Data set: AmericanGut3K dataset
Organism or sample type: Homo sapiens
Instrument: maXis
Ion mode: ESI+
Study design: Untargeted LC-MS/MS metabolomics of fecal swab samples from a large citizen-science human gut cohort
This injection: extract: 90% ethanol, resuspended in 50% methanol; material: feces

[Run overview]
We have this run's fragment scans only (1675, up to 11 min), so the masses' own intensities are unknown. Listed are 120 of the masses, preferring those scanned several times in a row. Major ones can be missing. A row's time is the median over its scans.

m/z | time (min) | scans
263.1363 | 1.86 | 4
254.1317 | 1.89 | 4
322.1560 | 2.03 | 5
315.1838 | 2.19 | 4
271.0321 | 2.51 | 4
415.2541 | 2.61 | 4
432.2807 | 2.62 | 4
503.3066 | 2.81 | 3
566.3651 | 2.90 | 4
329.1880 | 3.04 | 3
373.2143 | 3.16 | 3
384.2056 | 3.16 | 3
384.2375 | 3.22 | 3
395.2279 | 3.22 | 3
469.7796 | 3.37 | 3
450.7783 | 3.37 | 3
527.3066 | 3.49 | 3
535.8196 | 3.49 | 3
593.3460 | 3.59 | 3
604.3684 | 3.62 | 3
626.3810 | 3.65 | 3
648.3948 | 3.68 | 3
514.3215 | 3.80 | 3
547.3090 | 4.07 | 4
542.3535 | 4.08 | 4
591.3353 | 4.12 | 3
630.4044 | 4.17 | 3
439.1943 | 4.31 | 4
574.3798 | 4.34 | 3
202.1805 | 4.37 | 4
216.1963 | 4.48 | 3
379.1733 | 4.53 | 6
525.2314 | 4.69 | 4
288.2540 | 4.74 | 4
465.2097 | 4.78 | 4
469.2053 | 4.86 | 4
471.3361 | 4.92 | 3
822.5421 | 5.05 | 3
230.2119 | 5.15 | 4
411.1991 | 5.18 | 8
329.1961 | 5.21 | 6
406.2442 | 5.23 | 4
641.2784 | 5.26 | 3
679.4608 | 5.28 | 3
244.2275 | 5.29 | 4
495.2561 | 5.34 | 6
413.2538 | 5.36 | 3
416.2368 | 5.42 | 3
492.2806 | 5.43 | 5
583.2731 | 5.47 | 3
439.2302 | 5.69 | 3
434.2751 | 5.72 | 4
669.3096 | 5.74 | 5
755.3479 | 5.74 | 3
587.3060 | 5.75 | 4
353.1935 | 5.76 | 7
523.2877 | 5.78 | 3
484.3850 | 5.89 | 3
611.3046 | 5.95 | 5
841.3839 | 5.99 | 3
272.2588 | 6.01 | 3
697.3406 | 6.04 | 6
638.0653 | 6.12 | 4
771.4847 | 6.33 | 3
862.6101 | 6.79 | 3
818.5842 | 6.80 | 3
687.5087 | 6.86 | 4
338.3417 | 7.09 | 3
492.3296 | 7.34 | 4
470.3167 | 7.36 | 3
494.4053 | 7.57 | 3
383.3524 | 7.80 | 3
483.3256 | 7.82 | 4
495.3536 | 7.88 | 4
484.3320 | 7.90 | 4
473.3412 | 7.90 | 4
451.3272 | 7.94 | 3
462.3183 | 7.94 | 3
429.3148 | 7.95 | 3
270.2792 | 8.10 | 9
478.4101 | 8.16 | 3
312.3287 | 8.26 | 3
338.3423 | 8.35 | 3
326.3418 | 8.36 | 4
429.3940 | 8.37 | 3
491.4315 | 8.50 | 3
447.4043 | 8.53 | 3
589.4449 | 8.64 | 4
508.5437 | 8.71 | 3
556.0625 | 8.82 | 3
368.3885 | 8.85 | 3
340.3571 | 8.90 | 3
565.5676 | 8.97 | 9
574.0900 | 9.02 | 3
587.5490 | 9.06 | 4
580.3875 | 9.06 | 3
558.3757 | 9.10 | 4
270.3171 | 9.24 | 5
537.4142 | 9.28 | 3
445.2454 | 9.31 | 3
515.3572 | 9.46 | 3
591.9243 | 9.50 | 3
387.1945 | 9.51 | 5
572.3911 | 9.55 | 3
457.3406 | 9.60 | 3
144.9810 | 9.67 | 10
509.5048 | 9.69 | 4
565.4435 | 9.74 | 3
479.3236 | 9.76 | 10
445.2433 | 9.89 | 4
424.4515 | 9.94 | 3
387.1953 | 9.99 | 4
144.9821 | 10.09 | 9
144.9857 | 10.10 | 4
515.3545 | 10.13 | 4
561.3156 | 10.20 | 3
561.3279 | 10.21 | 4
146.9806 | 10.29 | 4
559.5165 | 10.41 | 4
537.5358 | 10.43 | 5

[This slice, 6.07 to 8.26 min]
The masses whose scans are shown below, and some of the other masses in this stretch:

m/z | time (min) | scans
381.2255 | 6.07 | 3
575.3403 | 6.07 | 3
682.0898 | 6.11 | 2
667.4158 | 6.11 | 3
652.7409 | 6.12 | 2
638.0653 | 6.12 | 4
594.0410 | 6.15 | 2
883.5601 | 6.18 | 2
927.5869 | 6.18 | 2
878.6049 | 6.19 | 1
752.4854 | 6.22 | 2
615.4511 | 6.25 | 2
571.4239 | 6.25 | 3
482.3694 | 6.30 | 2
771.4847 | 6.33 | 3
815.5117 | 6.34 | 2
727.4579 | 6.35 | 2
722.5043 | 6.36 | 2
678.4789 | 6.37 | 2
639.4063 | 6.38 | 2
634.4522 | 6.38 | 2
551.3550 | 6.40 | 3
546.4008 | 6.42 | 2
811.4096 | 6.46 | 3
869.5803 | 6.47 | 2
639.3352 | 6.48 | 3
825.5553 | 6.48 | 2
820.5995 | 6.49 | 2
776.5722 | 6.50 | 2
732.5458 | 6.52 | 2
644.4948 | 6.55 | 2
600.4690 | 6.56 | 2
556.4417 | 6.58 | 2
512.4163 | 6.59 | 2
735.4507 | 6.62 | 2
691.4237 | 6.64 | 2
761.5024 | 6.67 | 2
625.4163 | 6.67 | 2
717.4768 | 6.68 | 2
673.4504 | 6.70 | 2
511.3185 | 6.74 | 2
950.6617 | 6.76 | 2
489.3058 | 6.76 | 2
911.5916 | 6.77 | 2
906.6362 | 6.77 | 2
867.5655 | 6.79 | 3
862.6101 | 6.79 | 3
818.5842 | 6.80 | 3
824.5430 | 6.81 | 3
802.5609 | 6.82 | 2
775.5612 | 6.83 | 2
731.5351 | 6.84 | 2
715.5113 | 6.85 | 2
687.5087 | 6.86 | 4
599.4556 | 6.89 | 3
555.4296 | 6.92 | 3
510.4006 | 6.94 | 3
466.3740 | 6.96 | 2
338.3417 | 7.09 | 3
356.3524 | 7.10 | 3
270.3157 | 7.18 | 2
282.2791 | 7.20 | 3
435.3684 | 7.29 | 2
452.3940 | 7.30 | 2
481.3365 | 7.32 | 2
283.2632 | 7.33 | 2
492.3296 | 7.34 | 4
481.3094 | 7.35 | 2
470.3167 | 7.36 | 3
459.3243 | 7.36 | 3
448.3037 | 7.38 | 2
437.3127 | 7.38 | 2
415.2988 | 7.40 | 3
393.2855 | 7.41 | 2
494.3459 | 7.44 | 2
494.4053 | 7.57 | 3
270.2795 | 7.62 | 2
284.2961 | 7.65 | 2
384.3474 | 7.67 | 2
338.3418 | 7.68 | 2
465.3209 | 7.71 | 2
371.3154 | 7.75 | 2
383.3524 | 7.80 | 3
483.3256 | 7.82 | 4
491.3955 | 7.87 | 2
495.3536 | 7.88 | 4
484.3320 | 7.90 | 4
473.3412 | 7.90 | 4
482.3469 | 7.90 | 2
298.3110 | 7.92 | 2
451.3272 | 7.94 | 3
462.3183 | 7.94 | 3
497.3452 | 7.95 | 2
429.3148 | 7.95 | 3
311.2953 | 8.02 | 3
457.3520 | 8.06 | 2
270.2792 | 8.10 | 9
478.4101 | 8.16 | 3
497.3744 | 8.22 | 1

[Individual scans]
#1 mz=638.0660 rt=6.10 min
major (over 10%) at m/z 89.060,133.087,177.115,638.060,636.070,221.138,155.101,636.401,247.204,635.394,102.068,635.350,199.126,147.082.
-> Fragments with one fitting formula: 89.060 C4H9O2+. Commonly read as 89.060 (polyethylene glycol unit), though other structures fit.

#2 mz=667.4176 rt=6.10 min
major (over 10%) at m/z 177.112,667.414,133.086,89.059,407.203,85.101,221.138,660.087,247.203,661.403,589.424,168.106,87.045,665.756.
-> Fragments with one fitting formula: 89.059 C4H9O2+, 87.045 C4H7O2+, 85.101 C6H13+. Commonly read as 89.059 (polyethylene glycol unit), though other structures fit.

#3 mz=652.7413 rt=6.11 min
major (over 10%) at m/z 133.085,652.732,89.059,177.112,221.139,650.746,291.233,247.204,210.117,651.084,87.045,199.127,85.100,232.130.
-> Fragments with one fitting formula: 89.059 C4H9O2+, 87.045 C4H7O2+, 85.100 C6H13+. Commonly read as 89.059 (polyethylene glycol unit), though other structures fit.

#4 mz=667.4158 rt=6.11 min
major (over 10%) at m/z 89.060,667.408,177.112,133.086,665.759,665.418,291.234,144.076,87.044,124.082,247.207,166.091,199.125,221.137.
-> Fragments with one fitting formula: 89.060 C4H9O2+, 87.044 C4H7O2+. Commonly read as 89.060 (polyethylene glycol unit), though other structures fit.

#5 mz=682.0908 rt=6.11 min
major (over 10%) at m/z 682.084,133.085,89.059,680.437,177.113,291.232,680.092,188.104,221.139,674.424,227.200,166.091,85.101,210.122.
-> Fragments with one fitting formula: 89.059 C4H9O2+, 85.101 C6H13+. Commonly read as 89.059 (polyethylene glycol unit), though other structures fit.

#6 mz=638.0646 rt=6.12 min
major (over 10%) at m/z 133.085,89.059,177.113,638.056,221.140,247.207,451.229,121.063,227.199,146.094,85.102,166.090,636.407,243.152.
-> Fragments with one fitting formula: 89.059 C4H9O2+, 85.102 C6H13+. Commonly read as 89.059 (polyethylene glycol unit), though other structures fit.

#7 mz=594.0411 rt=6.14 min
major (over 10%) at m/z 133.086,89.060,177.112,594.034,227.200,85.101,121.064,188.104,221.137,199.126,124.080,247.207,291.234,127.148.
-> Fragments with one fitting formula: 127.148 C9H19+, 89.060 C4H9O2+, 85.101 C6H13+. Commonly read as 89.060 (polyethylene glycol unit), though other structures fit.

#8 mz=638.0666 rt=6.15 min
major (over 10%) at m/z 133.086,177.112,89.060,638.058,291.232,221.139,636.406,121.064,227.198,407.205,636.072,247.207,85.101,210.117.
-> Fragments with one fitting formula: 89.060 C4H9O2+, 85.101 C6H13+. Commonly read as 89.060 (polyethylene glycol unit), though other structures fit.

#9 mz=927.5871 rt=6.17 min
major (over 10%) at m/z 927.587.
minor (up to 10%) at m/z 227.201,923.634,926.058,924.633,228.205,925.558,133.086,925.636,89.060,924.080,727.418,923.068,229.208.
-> Best ion formula, uncertain: C44H88NaO18+. This scan alone may not settle the call.

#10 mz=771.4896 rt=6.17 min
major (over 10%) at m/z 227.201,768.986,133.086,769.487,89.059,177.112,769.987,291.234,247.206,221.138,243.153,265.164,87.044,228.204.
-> Best ion formula, uncertain: C39H72NaO13+. This scan alone may not settle the call.
Assigned peaks:
  87.044 = C4H7O2+
  89.059 = C4H9O2+
  221.138 = C10H21O5+
  227.201 = C14H27O2+
  247.206 = C17H27O+
  265.164 = C12H25O6+
Possible structures for C39H72O13 [M+Na]+ (probability):
  CCCCCCCCCc1ccc(OCCOCCOCCOCCOCCOCCOCCOCCOCCOCCOCCOCCO)cc1 30%
  CCCCCCC(C)(C)c1ccc(OCCOCCOCCOCCOCCOCCOCCOCCOCCOCCOCCOCCO)cc1 5%
  not listed 65%

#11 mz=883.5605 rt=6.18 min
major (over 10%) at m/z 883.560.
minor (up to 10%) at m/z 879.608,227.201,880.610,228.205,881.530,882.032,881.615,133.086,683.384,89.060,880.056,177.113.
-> Best ion formula, uncertain: C42H84NaO17+.

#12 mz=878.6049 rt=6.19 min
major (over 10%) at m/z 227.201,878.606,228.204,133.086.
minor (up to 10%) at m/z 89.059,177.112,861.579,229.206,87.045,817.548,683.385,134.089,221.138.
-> Likely CCCCCCCCCCCC(=O)OCCOCCOCCOCCOCCOCCOCCOCCOCCOCCOCCOCCOCCOCCOCCO or a close isomer (C42H84O17, [M+NH4]+). Class: Fatty Acyls.
Assigned peaks:
  89.059 = C4H9O2+
  227.201 = C14H27O2+
  878.606 = precursor

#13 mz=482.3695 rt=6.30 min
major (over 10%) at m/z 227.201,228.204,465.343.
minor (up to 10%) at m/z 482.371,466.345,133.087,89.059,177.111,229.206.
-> Likely CCCCCCCCCCCC(=O)OCCOCCOCCOCCOCCOCCO or a close isomer (C24H48O8, [M+NH4]+).
Assigned peaks:
  227.201 = C14H27O2+
  465.343 = C24H49O8+ (NH3 lost)
  482.371 = precursor

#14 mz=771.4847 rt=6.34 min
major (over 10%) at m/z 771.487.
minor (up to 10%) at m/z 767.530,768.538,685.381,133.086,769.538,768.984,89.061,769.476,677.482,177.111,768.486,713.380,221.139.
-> Best ion formula, uncertain: C39H72NaO13+. This scan alone may not settle the call.

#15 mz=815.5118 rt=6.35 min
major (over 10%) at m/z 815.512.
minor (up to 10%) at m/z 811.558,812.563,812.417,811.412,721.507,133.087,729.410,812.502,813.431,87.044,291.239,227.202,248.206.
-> Best ion formula, uncertain: C41H76NaO14+. This ion alone may not settle the call.

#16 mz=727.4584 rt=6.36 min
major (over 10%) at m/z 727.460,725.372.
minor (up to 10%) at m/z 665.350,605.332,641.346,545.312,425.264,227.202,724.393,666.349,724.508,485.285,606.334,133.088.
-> Ion formula C37H68NaO12+; adduct and structure open. This ion alone may not settle the call.

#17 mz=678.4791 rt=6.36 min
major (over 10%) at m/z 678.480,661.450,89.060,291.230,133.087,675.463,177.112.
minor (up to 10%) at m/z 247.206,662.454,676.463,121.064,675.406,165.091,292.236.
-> Likely formula C35H64O11 ([M+NH4]+, ion C35H68NO11+). Class: Phenol ethers.
Assigned peaks:
  89.060 = C4H9O2+
  121.064 = C8H9O+
  165.091 = C10H13O2+
  247.206 = C17H27O+
  291.230 = C19H31O2+
  661.450 = C35H65O11+ (NH3 lost)
  678.480 = precursor
Possible structures for C35H64O11 [M+NH4]+ (probability):
  CCCCCCCCCc1ccc(OCCOCCOCCOCCOCCOCCOCCOCCOCCOCCO)cc1 45%
  CCCCCCCCCc1ccccc1OCCOCCOCCOCCOCCOCCOCCOCCOCCOCCO 7%
  CC(C)CCCCCCc1ccc(OCCOCCOCCOCCOCCOCCOCCOCCOCCOCCO)cc1 6%
  not listed 42%

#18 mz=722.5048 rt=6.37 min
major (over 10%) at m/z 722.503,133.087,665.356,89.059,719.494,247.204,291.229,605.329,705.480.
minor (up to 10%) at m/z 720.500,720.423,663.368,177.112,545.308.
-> Best ion formula, uncertain: C37H72NO12+.

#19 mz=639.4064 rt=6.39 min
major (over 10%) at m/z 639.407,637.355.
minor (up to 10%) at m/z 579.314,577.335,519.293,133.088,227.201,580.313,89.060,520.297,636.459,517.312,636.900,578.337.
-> Best ion formula, uncertain: C33H60NaO10+. This scan alone may not settle the call.

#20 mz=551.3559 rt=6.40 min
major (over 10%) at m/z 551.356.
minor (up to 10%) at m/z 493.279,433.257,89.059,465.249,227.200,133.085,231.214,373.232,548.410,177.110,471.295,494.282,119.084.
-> Likely formula C29H52O8 ([M+Na]+, ion C29H52NaO8+). This ion alone may not settle the call.
Assigned peaks:
  227.200 = C14H27O2+
  373.232 = C21H34NaO4+
  433.257 = C23H38NaO6+
  493.279 = C25H42NaO8+ (C4H10 lost)
  551.356 = precursor

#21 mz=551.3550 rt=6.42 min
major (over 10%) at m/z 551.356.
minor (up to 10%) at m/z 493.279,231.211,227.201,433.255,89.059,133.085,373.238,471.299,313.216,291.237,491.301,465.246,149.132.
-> [M+Na]+ of C29H52O8; best candidate, uncertain: CCCCCCCCCc1ccc(OCCOCCOCCOCCOCCOCCOCCO)cc1. This ion alone may not settle the call.
Assigned peaks:
  149.132 = C11H17+
  227.201 = C14H27O2+
  231.211 = C17H27+
  433.255 = C23H38NaO6+
  465.246 = C23H38NaO8+ (C6H14 lost)
  493.279 = C25H42NaO8+ (C4H10 lost)
  551.356 = precursor

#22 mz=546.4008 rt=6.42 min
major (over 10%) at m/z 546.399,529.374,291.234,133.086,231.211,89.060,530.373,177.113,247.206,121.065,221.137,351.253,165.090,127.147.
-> Appears at about the same time as scan 21, and together they fit one molecule, C29H52O8, as [M+Na]+ there and [M+NH4]+ here. The ion is then C29H56NO8+.
Assigned peaks:
  121.065 = C8H9O+
  127.147 = C9H19+
  165.090 = C10H13O2+
  231.211 = C17H27+
  247.206 = C17H27O+
  529.374 = C29H53O8+ (NH3 lost)
  546.399 = precursor

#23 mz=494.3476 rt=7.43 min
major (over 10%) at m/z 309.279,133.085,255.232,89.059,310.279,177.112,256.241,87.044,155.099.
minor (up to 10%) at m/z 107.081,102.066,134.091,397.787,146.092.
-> Best ion formula, uncertain: C28H48NO6+.
Assigned peaks:
  87.044 = C4H7O2+
  255.232 = C16H31O2+
  309.279 = C20H37O2+

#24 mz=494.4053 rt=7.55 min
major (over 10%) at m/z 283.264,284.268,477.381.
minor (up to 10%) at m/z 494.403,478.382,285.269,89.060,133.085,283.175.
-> Ion formula C26H56NO7+; adduct and structure open. Much of the strong signal is not assigned to this ion.

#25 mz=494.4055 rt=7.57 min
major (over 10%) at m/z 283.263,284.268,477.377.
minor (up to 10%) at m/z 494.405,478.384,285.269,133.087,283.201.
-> Ion formula C26H56NO7+; adduct and structure open. Much of the strong signal is not assigned to this ion.

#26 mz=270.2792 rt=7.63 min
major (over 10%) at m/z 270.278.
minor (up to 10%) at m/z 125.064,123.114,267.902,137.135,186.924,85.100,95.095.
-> Best ion formula, uncertain: C17H36NO+.

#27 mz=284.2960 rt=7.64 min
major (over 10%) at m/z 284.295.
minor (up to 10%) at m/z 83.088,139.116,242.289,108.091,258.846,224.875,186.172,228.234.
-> Ion formula C18H38NO+; adduct and structure open. This scan alone may not settle the call.

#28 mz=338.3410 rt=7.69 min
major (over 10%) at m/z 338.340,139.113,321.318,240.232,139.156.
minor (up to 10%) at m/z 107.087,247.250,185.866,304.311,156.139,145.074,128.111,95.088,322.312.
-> Ion formula C22H44NO+; adduct and structure open. This scan alone may not settle the call.

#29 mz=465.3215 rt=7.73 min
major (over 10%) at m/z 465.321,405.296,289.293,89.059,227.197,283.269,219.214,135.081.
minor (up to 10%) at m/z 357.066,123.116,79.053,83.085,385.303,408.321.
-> Best ion formula, uncertain: C27H45O6+.

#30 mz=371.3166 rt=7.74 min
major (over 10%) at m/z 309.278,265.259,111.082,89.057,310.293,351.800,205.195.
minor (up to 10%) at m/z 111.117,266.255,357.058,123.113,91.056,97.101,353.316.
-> Best ion formula, uncertain: C22H43O4+.
Assigned peaks:
  97.101 = C7H13+
  111.117 = C8H15+
  309.278 = C20H37O2+ (C2H6O2 lost)

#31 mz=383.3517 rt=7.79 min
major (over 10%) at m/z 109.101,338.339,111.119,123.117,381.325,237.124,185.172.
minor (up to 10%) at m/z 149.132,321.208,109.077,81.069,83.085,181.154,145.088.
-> Ion formula C24H47O3+; adduct and structure open.

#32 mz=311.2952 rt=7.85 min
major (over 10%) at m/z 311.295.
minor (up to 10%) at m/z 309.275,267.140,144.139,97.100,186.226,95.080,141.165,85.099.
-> Best ion formula, uncertain: C20H39O2+.

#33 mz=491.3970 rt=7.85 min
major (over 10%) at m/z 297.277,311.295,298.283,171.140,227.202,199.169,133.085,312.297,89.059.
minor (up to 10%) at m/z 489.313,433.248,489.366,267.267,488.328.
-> Likely formula C27H54O7 ([M+H]+, ion C27H55O7+). This scan alone may not settle the call.
Assigned peaks:
  199.169 = C12H23O2+
  267.267 = C18H35O+
  297.277 = C19H37O2+
  311.295 = C20H39O2+
Possible structures for C27H54O7 [M+H]+ (probability):
  CCCCCCCCCCCCCCCCC(=O)OCCOCCOCCOCCOCCO (in silico) 14%
  not listed 86%

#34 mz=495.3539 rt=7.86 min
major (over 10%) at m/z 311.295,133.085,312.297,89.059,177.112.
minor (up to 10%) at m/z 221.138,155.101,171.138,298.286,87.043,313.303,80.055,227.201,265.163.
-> Best ion formula, uncertain: C24H52N2O6P+. This scan alone may not settle the call.
Assigned peaks:
  311.295 = C20H39O2+

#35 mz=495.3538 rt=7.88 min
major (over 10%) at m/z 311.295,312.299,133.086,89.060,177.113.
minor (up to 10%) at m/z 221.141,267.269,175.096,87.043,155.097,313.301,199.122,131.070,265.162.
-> Best ion formula, uncertain: C24H52N2O6P+. This scan alone may not settle the call.
Assigned peaks:
  311.295 = C20H39O2+

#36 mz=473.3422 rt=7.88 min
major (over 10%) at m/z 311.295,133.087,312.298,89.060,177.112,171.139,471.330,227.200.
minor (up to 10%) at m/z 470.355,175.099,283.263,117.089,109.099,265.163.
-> Fragments with one fitting formula: 89.060 C4H9O2+. Commonly read as 89.060 (polyethylene glycol unit), though other structures fit.

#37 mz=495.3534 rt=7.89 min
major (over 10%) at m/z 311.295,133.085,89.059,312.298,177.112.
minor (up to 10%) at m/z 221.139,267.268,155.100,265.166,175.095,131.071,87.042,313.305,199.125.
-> Best ion formula, uncertain: C24H52N2O6P+. This scan alone may not settle the call.
Assigned peaks:
  311.295 = C20H39O2+

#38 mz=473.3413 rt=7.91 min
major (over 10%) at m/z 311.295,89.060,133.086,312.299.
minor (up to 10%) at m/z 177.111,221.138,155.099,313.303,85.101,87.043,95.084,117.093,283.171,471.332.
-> Fragments with one fitting formula: 89.060 C4H9O2+. Commonly read as 89.060 (polyethylene glycol unit), though other structures fit.

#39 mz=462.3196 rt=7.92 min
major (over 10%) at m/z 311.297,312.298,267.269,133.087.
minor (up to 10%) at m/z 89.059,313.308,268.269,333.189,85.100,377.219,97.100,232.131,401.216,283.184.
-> Best ion formula, uncertain: C27H44NO5+. This scan alone may not settle the call.

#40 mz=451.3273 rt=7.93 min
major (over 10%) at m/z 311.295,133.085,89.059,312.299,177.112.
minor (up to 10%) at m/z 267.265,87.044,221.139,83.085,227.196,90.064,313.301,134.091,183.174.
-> Formula candidates: C23H47O8+ 0.57. The first would be C23H46O8 as [M+H]+. If C23H47O8+: assigned ions: 311.295 C20H39O2+, 221.139 C10H21O5+, 89.059 C4H9O2+, 87.044 C4H7O2+.

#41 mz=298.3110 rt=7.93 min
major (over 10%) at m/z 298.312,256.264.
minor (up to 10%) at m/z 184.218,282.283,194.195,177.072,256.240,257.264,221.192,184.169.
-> Ion formula C19H40NO+; adduct and structure open.

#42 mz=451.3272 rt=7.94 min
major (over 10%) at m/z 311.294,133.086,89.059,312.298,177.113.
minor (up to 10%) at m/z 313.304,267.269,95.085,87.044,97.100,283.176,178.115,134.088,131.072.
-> Formula candidates: C23H47O8+ 0.51. The first would be C23H46O8 as [M+H]+. If C23H47O8+: assigned ions: 311.294 C20H39O2+, 267.269 C18H35O+, 95.085 C7H11+, 89.059 C4H9O2+, 87.044 C4H7O2+.

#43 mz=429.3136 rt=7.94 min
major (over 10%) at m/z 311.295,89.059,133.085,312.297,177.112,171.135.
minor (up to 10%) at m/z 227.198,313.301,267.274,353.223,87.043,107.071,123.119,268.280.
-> Fragments with one fitting formula: 107.071 C4H11O3+, 89.059 C4H9O2+. Commonly read as 89.059 (polyethylene glycol unit), though other structures fit.

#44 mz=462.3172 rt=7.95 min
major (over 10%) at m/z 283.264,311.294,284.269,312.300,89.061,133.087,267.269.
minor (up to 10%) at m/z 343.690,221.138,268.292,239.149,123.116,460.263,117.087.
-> Fragments with one fitting formula: 123.116 C9H15+. Formula candidates: C22H44N3O7+ 0.13.

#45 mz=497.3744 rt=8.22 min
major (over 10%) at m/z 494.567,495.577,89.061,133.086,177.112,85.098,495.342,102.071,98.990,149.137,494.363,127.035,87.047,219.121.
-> No annotation.

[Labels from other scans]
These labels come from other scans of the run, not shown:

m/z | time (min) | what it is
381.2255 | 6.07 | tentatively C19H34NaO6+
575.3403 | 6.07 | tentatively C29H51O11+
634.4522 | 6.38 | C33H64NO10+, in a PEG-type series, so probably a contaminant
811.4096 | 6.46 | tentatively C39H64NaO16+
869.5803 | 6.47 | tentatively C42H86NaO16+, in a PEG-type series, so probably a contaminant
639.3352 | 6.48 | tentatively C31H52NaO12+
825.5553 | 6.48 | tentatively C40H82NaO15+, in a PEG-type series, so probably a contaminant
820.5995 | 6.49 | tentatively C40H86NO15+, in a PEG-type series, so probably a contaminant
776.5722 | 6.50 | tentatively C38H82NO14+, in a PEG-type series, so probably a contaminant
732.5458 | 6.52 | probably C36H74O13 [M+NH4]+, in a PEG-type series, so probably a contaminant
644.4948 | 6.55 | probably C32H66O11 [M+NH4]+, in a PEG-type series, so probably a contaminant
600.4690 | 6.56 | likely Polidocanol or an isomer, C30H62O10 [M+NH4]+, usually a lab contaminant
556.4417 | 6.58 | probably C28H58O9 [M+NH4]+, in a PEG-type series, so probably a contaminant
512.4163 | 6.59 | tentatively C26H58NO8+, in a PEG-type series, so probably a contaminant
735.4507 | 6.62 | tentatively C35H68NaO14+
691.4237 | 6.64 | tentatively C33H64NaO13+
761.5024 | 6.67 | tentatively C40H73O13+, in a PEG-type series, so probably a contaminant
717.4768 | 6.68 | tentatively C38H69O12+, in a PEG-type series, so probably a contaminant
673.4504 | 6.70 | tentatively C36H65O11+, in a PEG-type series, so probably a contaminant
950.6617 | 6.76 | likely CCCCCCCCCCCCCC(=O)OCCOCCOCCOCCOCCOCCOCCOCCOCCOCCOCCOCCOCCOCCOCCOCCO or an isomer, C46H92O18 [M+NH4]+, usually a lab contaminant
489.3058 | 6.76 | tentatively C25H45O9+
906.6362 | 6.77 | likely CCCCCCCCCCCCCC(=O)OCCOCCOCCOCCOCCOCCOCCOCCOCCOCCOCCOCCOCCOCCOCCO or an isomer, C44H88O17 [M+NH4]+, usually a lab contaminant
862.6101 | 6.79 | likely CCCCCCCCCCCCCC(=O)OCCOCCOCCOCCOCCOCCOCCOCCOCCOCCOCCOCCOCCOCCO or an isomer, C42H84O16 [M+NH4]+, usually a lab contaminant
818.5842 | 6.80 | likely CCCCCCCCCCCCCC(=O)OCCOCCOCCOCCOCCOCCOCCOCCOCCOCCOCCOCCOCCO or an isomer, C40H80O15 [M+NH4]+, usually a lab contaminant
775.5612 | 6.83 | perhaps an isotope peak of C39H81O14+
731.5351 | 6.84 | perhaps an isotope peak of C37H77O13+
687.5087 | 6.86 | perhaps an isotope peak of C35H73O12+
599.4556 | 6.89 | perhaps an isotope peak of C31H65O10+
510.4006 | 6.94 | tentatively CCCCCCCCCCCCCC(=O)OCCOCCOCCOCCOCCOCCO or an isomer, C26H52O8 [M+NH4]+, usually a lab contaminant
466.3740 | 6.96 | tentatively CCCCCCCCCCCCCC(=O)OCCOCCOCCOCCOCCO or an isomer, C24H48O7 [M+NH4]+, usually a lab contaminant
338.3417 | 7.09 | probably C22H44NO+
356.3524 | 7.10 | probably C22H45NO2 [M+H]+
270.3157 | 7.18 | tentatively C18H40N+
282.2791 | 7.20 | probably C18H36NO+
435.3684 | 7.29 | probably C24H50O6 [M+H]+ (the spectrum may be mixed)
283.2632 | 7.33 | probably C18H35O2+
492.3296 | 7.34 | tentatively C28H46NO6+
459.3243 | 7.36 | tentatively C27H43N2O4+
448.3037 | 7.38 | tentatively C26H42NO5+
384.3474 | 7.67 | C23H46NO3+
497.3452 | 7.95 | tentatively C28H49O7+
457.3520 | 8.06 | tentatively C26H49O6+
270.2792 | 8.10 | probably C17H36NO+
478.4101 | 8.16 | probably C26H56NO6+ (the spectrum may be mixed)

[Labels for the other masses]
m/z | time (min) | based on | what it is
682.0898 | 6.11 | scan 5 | not assigned
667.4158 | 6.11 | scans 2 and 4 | not assigned
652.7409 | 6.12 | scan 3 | not assigned
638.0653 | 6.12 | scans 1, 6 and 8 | not assigned
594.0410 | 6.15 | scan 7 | not assigned
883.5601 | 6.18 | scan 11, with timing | probably [M+Na]+ of the molecule that gives 878.6049 (C42H84O17), usually a lab contaminant
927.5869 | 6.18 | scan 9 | tentatively C44H88NaO18+
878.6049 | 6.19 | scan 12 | likely CCCCCCCCCCCC(=O)OCCOCCOCCOCCOCCOCCOCCOCCOCCOCCOCCOCCOCCOCCOCCO or an isomer, C42H84O17 [M+NH4]+, usually a lab contaminant
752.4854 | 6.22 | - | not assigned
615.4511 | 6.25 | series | probably an ethoxylated polymer, in a series with steps of C2H4O
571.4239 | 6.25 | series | probably an ethoxylated polymer, in a series with steps of C2H4O
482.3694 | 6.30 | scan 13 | likely CCCCCCCCCCCC(=O)OCCOCCOCCOCCOCCOCCO or an isomer, C24H48O8 [M+NH4]+, usually a lab contaminant
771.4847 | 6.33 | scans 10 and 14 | tentatively C39H72NaO13+, in a PEG-type series, so probably a contaminant
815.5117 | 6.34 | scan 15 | tentatively C41H76NaO14+, in a PEG-type series, so probably a contaminant
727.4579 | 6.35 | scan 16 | probably C37H68NaO12+, in a PEG-type series, so probably a contaminant
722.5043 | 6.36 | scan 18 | tentatively C37H72NO12+, in a PEG-type series, so probably a contaminant
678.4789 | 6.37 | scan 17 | probably C35H64O11 [M+NH4]+, in a PEG-type series, so probably a contaminant
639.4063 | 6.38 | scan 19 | tentatively C33H60NaO10+, in a PEG-type series, so probably a contaminant
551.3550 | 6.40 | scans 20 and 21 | tentatively CCCCCCCCCc1ccc(OCCOCCOCCOCCOCCOCCOCCO)cc1, C29H52O8 [M+Na]+, usually a lab contaminant
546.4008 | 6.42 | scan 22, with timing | probably [M+NH4]+ of the molecule that gives 551.3550 (tentatively CCCCCCCCCc1ccc(OCCOCCOCCOCCOCCOCCOCCO)cc1), usually a lab contaminant
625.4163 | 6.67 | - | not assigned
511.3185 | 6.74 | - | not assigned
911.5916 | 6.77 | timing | probably [M+Na]+ of the molecule that gives 906.6362 (C44H88O17), usually a lab contaminant
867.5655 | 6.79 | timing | probably [M+Na]+ of the molecule that gives 862.6101 (C42H84O16), usually a lab contaminant
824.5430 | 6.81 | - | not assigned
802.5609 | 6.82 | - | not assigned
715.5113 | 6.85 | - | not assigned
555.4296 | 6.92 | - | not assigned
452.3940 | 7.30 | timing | probably [M+NH4]+ of the molecule that gives 435.3684 (C24H50O6)
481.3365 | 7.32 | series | probably an ethoxylated polymer, in a series with steps of C2H4O
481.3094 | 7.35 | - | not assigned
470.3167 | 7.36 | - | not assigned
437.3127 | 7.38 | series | probably an ethoxylated polymer, in a series with steps of C2H4O
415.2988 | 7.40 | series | probably an ethoxylated polymer, in a series with steps of C2H4O
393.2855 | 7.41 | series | probably an ethoxylated polymer, in a series with steps of C2H4O
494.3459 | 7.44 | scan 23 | tentatively C28H48NO6+
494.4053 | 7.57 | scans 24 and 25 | probably C26H56NO7+ (the spectrum may be mixed)
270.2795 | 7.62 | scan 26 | tentatively C17H36NO+
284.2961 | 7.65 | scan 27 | probably C18H38NO+
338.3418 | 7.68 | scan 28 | probably C22H44NO+
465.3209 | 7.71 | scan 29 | tentatively C27H45O6+
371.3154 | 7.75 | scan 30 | tentatively C22H43O4+
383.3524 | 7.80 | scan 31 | probably C24H47O3+
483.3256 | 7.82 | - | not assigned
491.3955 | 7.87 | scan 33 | probably C27H54O7 [M+H]+
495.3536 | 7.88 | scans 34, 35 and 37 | tentatively C24H52N2O6P+
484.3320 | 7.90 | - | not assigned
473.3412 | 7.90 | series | probably an ethoxylated polymer, in a series with steps of C2H4O
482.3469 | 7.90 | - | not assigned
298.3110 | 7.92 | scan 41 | probably C19H40NO+
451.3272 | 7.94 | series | probably an ethoxylated polymer, in a series with steps of C2H4O
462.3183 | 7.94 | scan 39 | tentatively C27H44NO5+
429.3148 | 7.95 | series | probably an ethoxylated polymer, in a series with steps of C2H4O
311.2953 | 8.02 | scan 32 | tentatively C20H39O2+
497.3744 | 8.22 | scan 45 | not assigned

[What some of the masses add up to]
- At 6.19 min, 2 masses probably come from one molecule, likely CCCCCCCCCCCC(=O)OCCOCCOCCOCCOCCOCCOCCOCCOCCOCCOCCOCCOCCOCCOCCO or an isomer (C42H84O17), usually a lab contaminant: 878.6049 [M+NH4]+ and 883.5601 [M+Na]+.
- At 6.40 min, 2 masses probably come from one molecule, tentatively CCCCCCCCCc1ccc(OCCOCCOCCOCCOCCOCCOCCO)cc1 (C29H52O8), usually a lab contaminant: 551.3550 [M+Na]+ and 546.4008 [M+NH4]+.
- At 6.77 min, 2 masses probably come from one molecule, likely CCCCCCCCCCCCCC(=O)OCCOCCOCCOCCOCCOCCOCCOCCOCCOCCOCCOCCOCCOCCOCCO or an isomer (C44H88O17), usually a lab contaminant: 906.6362 [M+NH4]+ and 911.5916 [M+Na]+.
- At 6.79 min, 2 masses probably come from one molecule, likely CCCCCCCCCCCCCC(=O)OCCOCCOCCOCCOCCOCCOCCOCCOCCOCCOCCOCCOCCOCCO or an isomer (C42H84O16), usually a lab contaminant: 862.6101 [M+NH4]+ and 867.5655 [M+Na]+.
- At 7.29 min, 2 masses probably come from one molecule, C24H50O6: 435.3684 [M+H]+ and 452.3940 [M+NH4]+.